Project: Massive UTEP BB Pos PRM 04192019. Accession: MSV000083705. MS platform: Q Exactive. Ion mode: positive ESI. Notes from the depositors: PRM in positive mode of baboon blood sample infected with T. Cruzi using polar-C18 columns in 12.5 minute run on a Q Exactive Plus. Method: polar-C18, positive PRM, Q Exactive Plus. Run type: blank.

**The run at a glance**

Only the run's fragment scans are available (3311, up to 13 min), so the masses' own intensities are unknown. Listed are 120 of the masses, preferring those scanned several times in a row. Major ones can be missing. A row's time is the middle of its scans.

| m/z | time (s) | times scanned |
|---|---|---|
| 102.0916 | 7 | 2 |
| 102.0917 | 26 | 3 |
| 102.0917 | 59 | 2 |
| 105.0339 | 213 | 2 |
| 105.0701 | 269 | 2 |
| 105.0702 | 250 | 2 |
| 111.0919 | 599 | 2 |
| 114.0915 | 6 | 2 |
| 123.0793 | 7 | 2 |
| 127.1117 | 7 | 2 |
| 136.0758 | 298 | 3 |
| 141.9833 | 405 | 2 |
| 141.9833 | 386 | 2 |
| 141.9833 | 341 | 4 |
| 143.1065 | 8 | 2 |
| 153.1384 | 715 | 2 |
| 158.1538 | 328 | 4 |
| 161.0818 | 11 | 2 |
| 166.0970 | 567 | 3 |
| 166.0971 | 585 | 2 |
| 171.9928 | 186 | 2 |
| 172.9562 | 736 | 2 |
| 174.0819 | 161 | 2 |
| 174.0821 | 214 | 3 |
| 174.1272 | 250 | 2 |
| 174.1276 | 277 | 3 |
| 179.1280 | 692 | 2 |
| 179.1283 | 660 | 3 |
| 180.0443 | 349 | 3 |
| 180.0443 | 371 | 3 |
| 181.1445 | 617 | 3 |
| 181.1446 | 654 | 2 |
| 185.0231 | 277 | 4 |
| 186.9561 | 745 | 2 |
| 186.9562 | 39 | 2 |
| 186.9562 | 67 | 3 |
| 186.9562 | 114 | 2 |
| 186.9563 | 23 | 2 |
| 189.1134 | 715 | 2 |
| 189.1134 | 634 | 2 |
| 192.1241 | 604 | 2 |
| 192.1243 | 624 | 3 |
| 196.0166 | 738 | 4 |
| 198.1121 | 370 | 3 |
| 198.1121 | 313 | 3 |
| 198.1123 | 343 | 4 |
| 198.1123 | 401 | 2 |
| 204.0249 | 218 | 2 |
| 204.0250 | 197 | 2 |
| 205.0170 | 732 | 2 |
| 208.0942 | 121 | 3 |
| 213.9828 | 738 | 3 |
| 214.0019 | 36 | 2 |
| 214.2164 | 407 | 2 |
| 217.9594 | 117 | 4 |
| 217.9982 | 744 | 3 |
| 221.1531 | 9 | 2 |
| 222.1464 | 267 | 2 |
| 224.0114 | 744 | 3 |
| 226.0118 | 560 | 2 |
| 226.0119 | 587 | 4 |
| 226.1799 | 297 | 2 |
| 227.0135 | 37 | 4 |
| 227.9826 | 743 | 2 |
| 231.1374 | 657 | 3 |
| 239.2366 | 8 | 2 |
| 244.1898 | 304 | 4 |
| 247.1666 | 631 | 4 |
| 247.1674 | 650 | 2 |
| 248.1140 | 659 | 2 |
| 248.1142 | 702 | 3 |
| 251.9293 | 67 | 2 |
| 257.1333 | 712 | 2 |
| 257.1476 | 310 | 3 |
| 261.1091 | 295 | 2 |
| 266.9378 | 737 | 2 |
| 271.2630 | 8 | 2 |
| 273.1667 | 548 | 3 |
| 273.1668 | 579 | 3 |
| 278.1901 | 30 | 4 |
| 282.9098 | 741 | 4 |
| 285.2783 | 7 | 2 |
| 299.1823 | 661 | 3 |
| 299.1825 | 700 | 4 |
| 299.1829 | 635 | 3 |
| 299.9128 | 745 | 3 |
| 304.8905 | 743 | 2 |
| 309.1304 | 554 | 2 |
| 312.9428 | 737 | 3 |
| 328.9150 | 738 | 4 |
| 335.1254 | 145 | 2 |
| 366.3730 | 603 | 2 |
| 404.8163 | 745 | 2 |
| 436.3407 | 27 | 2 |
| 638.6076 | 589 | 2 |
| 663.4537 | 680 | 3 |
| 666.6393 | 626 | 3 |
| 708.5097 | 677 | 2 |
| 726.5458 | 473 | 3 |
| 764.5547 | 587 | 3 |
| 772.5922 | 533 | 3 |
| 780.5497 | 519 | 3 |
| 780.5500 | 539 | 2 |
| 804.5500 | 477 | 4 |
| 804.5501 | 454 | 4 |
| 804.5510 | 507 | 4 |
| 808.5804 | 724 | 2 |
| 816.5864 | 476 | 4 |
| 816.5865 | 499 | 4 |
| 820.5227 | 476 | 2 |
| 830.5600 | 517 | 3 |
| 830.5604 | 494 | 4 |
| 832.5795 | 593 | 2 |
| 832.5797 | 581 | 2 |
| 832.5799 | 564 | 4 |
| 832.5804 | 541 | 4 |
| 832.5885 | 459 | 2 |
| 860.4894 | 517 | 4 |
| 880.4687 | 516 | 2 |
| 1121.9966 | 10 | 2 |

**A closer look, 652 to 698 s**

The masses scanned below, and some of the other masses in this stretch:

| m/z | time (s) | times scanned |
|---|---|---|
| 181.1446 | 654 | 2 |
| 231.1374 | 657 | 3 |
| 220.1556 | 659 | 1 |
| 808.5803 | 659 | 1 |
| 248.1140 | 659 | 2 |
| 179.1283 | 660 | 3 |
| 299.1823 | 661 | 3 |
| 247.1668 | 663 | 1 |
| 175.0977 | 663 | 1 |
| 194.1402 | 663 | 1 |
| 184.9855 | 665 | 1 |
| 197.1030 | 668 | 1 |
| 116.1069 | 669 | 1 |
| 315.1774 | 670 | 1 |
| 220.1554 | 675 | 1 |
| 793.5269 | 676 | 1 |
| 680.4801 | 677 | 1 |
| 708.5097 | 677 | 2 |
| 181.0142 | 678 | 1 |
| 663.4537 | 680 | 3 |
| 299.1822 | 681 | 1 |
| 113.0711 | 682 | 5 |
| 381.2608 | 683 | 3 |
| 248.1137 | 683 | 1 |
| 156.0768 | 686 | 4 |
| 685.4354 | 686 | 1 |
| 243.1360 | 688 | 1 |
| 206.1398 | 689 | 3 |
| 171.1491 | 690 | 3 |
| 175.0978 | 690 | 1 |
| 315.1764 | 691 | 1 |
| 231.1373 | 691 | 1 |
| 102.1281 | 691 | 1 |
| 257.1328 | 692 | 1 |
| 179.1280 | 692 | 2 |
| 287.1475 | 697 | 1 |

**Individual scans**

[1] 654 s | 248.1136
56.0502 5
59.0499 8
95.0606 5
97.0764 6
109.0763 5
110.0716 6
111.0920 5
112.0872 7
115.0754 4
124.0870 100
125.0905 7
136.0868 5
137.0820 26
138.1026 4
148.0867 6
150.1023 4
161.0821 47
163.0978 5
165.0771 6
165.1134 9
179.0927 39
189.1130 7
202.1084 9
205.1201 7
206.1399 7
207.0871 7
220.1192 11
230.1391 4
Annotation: Ion formula probably C11H14N5O2+. (p = 0.61).
Peak assignments: 56.0502 C3H6N+; 59.0499 C3H7O+; 95.0606 C5H7N2+; 97.0764 C5H9N2+; 109.0763 C6H9N2+; 110.0716 C5H8N3+; 111.0920 C6H11N2+; 112.0872 C5H10N3+; 115.0754 C6H11O2+; 124.0870 C6H10N3+; 136.0868 C7H10N3+; 137.0820 C6H9N4+; 138.1026 C7H12N3+; 148.0867 C8H10N3+; 150.1023 C8H12N3+ (loss of C3H2N2O2); 161.0821 C8H9N4+ (loss of C3H5NO2); 163.0978 C8H11N4+ (loss of C3H3NO2); 165.0771 C7H9N4O+ (loss of C4H5NO); 165.1134 C8H13N4+ (loss of C3HNO2); 179.0927 C8H11N4O+ (loss of C3H3NO); 189.1130 C10H13N4+ (loss of CHNO2); 202.1084 C10H12N5+ (loss of CH2O2); 207.0871 C9H11N4O2+ (loss of C2H3N); 220.1192 C10H14N5O+ (loss of CO)

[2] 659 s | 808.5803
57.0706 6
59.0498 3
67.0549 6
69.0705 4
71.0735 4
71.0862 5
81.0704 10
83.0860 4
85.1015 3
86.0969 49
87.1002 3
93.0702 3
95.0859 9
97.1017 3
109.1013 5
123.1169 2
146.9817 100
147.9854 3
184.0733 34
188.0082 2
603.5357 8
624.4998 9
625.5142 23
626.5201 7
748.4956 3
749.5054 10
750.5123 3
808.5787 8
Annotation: Ion formula probably C44H84NNaO8P+. (p = 0.77). Class: Glycerophospholipids.
Peak assignments: 57.0706 C4H9+; 67.0549 C5H7+; 71.0862 C5H11+; 81.0704 C6H9+; 86.0969 C5H12N+; 95.0859 C7H11+; 109.1013 C8H13+; 146.9817 C2H5NaO4P+; 808.5787 C44H84NNaO8P+ precursor

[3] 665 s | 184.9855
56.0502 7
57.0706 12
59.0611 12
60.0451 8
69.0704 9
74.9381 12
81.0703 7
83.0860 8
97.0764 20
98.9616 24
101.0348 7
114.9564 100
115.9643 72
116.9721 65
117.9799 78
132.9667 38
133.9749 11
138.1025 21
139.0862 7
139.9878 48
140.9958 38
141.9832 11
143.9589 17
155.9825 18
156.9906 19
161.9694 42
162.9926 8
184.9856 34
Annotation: Likely inorganic or metal-containing ion. (p = 0.80)

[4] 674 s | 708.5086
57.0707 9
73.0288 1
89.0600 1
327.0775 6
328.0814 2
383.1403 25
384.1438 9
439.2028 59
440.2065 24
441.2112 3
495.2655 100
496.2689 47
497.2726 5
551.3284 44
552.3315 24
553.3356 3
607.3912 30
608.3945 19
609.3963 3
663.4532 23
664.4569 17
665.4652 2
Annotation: Precursor loses C2H7N to 663.4532. Small ions: 57.0707 C4H9+. No confident formula. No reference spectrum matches.

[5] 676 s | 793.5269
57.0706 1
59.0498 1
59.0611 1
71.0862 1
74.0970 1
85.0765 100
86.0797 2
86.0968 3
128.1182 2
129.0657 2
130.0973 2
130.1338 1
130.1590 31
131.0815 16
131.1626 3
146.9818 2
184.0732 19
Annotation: Small ions: 131.0815 C5H11N2O2+, 130.1590 C8H20N+, 85.0765 C4H9N2+. No confident formula. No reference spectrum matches.

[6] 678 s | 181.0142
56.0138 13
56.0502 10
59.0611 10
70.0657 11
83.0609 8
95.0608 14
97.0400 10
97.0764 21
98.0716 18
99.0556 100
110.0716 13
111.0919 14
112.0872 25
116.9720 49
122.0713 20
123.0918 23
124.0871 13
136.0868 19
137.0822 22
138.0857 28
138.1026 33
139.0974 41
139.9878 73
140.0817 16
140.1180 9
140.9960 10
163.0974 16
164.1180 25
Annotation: No confident formula. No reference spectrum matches.

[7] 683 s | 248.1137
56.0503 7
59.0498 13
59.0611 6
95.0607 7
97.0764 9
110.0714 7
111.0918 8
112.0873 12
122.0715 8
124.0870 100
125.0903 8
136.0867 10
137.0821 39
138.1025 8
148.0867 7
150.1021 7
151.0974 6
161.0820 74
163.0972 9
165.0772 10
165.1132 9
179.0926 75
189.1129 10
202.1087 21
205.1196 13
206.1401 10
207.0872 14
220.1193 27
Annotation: Ion formula probably C11H14N5O2+. (p = 0.61).
Peak assignments: 56.0503 C3H6N+; 59.0498 C3H7O+; 59.0611 C2H7N2+; 95.0607 C5H7N2+; 97.0764 C5H9N2+; 110.0714 C5H8N3+; 111.0918 C6H11N2+; 112.0873 C5H10N3+; 122.0715 C6H8N3+; 124.0870 C6H10N3+; 136.0867 C7H10N3+; 137.0821 C6H9N4+; 138.1025 C7H12N3+; 148.0867 C8H10N3+; 150.1021 C8H12N3+ (loss of C3H2N2O2); 151.0974 C7H11N4+ (loss of C4H3NO2); 161.0820 C8H9N4+ (loss of C3H5NO2); 163.0972 C8H11N4+ (loss of C3H3NO2); 165.0772 C7H9N4O+ (loss of C4H5NO); 165.1132 C8H13N4+ (loss of C3HNO2); 179.0926 C8H11N4O+ (loss of C3H3NO); 189.1129 C10H13N4+ (loss of CHNO2); 202.1087 C10H12N5+ (loss of CH2O2); 207.0872 C9H11N4O2+ (loss of C2H3N); 220.1193 C10H14N5O+ (loss of CO)

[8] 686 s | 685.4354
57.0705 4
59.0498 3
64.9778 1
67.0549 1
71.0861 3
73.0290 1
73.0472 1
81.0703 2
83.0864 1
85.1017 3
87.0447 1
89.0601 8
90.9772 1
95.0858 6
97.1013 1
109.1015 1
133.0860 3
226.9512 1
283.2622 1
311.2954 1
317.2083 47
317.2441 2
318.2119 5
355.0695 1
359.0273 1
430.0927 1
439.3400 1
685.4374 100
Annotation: The ion is C42H63NaO4P+. This ion alone may not settle the call.

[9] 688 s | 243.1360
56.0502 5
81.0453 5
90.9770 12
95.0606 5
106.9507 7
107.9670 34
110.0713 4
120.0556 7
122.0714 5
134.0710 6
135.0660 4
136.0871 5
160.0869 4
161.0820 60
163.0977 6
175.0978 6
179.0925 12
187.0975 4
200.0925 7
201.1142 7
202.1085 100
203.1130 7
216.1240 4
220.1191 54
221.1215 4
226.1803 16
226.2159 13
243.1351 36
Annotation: Ion formula probably C12H15N6+. This ion alone may not settle the call. (p = 0.89).
Peak assignments: 56.0502 C3H6N+; 81.0453 C4H5N2+; 95.0606 C5H7N2+; 110.0713 C5H8N3+; 120.0556 C6H6N3+; 122.0714 C6H8N3+; 134.0710 C7H8N3+; 136.0871 C7H10N3+; 160.0869 C9H10N3+ (loss of C3H5N3); 161.0820 C8H9N4+ (loss of C4H6N2); 163.0977 C8H11N4+ (loss of C4H4N2); 175.0978 C9H11N4+ (loss of C3H4N2); 200.0925 C10H10N5+ (loss of C2H5N); 201.1142 C11H13N4+ (loss of CH2N2); 202.1085 C10H12N5+ (loss of C2H3N); 243.1351 C12H15N6+ precursor

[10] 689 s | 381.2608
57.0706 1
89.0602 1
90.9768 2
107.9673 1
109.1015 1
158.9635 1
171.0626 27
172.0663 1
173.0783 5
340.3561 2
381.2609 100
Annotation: Ion formula probably C20H38NaO5+. (p = 0.67).
Peak assignments: 171.0626 C6H12NaO4+; 173.0783 C6H14NaO4+; 381.2609 C20H38NaO5+ precursor

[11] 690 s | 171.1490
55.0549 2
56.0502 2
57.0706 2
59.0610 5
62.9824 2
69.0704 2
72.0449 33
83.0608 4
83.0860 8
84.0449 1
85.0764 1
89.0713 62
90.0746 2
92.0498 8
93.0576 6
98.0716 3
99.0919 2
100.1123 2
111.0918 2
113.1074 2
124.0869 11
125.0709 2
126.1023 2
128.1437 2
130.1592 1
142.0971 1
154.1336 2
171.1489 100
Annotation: Tentatively 3-Cyclohexyl-1,1-dimethylurea, CN(C)C(=O)NC1CCCCC1 or a related isomer (C9H18N2O, [M+H]+). (p = 0.54).
Candidates for C9H18N2O [M+H]+, with the chance of each: 0.31 3-Cyclohexyl-1,1-dimethylurea, CN(C)C(=O)NC1CCCCC1; 0.69 none of these
Peak assignments: 59.0610 C2H7N2+; 72.0449 C3H6NO+ (loss of C6H13N); 83.0608 C4H7N2+ (loss of C5H12O); 83.0860 C6H11+ (loss of C3H8N2O); 89.0713 C3H9N2O+ (loss of C6H10); 92.0498 C6H6N+; 171.1489 C9H19N2O+ precursor

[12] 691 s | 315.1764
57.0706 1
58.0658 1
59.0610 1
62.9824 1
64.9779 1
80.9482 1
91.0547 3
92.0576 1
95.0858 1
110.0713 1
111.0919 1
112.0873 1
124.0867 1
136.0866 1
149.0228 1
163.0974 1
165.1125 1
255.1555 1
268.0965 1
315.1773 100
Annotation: Precursor loses C2H4O2 to 255.1555. Small ions: 136.0866 C7H10N3+, 124.0867 C6H10N3+, 111.0919 C6H11N2+, 95.0858 C7H11+, 91.0547 C7H7+, 59.0610 C2H7N2+, 58.0658 C3H8N+, 57.0706 C4H9+. Commonly read as 91.0547 (benzyl or tropylium), though other structures fit. No confident formula. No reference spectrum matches.

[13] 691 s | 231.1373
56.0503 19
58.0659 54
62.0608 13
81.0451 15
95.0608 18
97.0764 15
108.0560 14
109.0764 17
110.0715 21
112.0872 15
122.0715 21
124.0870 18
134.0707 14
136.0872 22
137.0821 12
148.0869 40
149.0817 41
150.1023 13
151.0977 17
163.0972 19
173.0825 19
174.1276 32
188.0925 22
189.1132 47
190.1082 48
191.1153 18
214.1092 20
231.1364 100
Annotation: Small ions: 174.1276 C12H16N+, 109.0764 C6H9N2+, 97.0764 C5H9N2+, 95.0608 C5H7N2+, 81.0451 C4H5N2+, 58.0659 C3H8N+, 56.0503 C3H6N+. No confident formula. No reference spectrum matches.

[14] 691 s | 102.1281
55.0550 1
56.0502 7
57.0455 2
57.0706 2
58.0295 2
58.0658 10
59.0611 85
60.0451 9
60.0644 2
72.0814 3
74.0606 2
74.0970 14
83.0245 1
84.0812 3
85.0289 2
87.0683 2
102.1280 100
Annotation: The ion is C6H16N+.

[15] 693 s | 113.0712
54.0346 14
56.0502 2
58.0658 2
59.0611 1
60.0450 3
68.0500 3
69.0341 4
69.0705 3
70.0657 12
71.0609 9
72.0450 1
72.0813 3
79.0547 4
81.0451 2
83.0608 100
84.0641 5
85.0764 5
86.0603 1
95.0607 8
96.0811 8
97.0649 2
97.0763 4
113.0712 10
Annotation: C5H9N2O+; most likely C5H8N2O as [M+H]+. No structure assigned. (p = 0.76).
Peak assignments: 54.0346 C3H4N+ (loss of C2H5NO); 69.0341 C4H5O+ (loss of CH4N2); 70.0657 C4H8N+ (loss of HNCO); 71.0609 C3H7N2+ (loss of C2H2O); 83.0608 C4H7N2+ (loss of CH2O); 85.0764 C4H9N2+ (loss of CO); 95.0607 C5H7N2+ (loss of H2O); 113.0712 C5H9N2O+ precursor

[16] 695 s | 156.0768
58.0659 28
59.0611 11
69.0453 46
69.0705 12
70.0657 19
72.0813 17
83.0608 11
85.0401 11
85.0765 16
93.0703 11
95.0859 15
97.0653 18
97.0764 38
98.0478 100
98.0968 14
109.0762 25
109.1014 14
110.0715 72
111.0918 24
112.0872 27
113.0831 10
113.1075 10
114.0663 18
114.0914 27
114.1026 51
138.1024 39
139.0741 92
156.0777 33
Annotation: C6H10N3O2+; most likely C6H9N3O2 as [M+H]+. No structure assigned. (p = 0.79).
Candidates for C6H9N3O2 [M+H]+, with the chance of each: 0.32 histidine, NC(Cc1c[nH]cn1)C(=O)O; 0.68 none of these
Peak assignments: 58.0659 C3H8N+ (loss of C3H2N2O2); 59.0611 C2H7N2+ (loss of C4H3NO2); 69.0453 C3H5N2+ (loss of C3H5NO2); 69.0705 C5H9+ (loss of CHN3O2); 70.0657 C4H8N+ (loss of C2H2N2O2); 72.0813 C4H10N+ (loss of C2N2O2); 83.0608 C4H7N2+ (loss of C2H3NO2); 85.0401 C3H5N2O+ (loss of C3H5NO); 85.0765 C4H9N2+ (loss of C2HNO2); 97.0764 C5H9N2+ (loss of CHNO2); 110.0715 C5H8N3+ (loss of CH2O2); 112.0872 C5H10N3+ (loss of CO2); 114.0663 C4H8N3O+ (loss of C2H2O); 139.0741 C6H9N3O+•; 156.0777 C6H10N3O2+ precursor

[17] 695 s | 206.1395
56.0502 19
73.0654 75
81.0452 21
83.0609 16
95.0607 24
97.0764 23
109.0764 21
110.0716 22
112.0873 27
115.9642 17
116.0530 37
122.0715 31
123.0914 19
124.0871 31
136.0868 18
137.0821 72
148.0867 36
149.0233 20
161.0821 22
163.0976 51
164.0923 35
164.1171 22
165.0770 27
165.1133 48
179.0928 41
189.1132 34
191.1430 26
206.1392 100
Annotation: Ion formula probably C10H16N5+. (p = 0.88).
Peak assignments: 56.0502 C3H6N+; 81.0452 C4H5N2+; 83.0609 C4H7N2+; 95.0607 C5H7N2+; 97.0764 C5H9N2+; 109.0764 C6H9N2+ (loss of C4H7N3); 110.0716 C5H8N3+ (loss of C5H8N2); 112.0873 C5H10N3+ (loss of C5H6N2); 122.0715 C6H8N3+ (loss of C4H8N2); 123.0914 C7H11N2+ (loss of C3H5N3); 124.0871 C6H10N3+ (loss of C4H6N2); 136.0868 C7H10N3+ (loss of C3H6N2); 137.0821 C6H9N4+ (loss of C4H7N); 148.0867 C8H10N3+ (loss of C2H6N2); 161.0821 C8H9N4+ (loss of C2H7N); 163.0976 C8H11N4+ (loss of C2H5N); 164.0923 C7H10N5+ (loss of C3H6); 165.1133 C8H13N4+ (loss of C2H3N); 189.1132 C10H13N4+ (loss of NH3); 206.1392 C10H16N5+ precursor

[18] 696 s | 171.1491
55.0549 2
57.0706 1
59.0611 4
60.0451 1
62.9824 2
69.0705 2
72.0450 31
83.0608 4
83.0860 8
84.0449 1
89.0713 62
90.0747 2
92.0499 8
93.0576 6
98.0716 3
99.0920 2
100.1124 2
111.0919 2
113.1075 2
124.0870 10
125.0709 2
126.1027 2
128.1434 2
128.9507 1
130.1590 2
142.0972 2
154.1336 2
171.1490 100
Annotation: C9H19N2O+; most likely C9H18N2O as [M+H]+. No structure assigned. (p = 0.86).
Candidates for C9H18N2O [M+H]+, with the chance of each: 0.17 3-Cyclohexyl-1,1-dimethylurea, CN(C)C(=O)NC1CCCCC1; 0.83 none of these
Peak assignments: 59.0611 C2H7N2+; 72.0450 C3H6NO+ (loss of C6H13N); 83.0608 C4H7N2+ (loss of C5H12O); 83.0860 C6H11+ (loss of C3H8N2O); 89.0713 C3H9N2O+ (loss of C6H10); 92.0499 C6H6N+; 93.0576 C6H7N+•; 171.1490 C9H19N2O+ precursor

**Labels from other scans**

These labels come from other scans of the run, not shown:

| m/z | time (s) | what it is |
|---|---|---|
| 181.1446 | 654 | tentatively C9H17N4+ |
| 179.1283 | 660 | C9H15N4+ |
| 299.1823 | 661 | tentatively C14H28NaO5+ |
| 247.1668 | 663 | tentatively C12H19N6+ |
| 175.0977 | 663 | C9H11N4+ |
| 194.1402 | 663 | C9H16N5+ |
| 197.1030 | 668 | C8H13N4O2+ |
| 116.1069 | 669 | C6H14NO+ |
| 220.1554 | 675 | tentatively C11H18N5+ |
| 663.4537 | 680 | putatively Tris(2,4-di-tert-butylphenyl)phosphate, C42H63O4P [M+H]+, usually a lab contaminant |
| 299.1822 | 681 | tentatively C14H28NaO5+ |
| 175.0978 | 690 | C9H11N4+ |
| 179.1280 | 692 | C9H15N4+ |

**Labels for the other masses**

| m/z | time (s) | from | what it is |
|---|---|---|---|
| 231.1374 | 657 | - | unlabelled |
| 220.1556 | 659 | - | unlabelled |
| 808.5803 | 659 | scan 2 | tentatively C44H84NNaO8P+ |
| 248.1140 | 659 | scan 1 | tentatively C11H14N5O2+ |
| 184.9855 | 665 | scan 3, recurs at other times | probably an inorganic or metal-containing ion (perhaps background, or a peak's tail) |
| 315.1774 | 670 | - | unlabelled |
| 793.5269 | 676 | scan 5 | unlabelled |
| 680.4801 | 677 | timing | probably [M+NH4]+ of the molecule that gives 663.4537 (putatively Tris(2,4-di-tert-butylphenyl)phosphate), usually a lab contaminant |
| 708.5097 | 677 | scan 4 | unlabelled |
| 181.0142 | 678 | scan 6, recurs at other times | unlabelled (perhaps background, or a peak's tail) |
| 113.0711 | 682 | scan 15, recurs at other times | probably C5H8N2O [M+H]+ (perhaps background, or a peak's tail) |
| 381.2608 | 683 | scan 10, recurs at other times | tentatively C20H38NaO5+ (perhaps background, or a peak's tail) |
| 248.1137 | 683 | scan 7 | tentatively C11H14N5O2+ |
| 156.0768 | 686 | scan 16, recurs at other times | probably C6H9N3O2 [M+H]+ (perhaps background, or a peak's tail) |
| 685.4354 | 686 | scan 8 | probably C42H63NaO4P+ |
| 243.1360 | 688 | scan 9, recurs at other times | tentatively C12H15N6+ (perhaps background, or a peak's tail) |
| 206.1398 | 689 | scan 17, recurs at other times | tentatively C10H16N5+ (perhaps background, or a peak's tail) |
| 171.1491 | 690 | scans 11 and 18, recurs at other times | tentatively 3-Cyclohexyl-1,1-dimethylurea or an isomer, C9H18N2O [M+H]+ (perhaps background, or a peak's tail) |
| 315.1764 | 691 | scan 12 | unlabelled |
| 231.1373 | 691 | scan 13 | unlabelled |
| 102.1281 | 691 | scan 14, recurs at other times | probably C6H16N+ (perhaps background, or a peak's tail) |
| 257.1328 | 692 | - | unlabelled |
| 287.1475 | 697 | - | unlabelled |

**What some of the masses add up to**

- At 680 s, 2 masses probably come from one molecule, putatively Tris(2,4-di-tert-butylphenyl)phosphate (C42H63O4P), usually a lab contaminant: 663.4537 [M+H]+ and 680.4801 [M+NH4]+.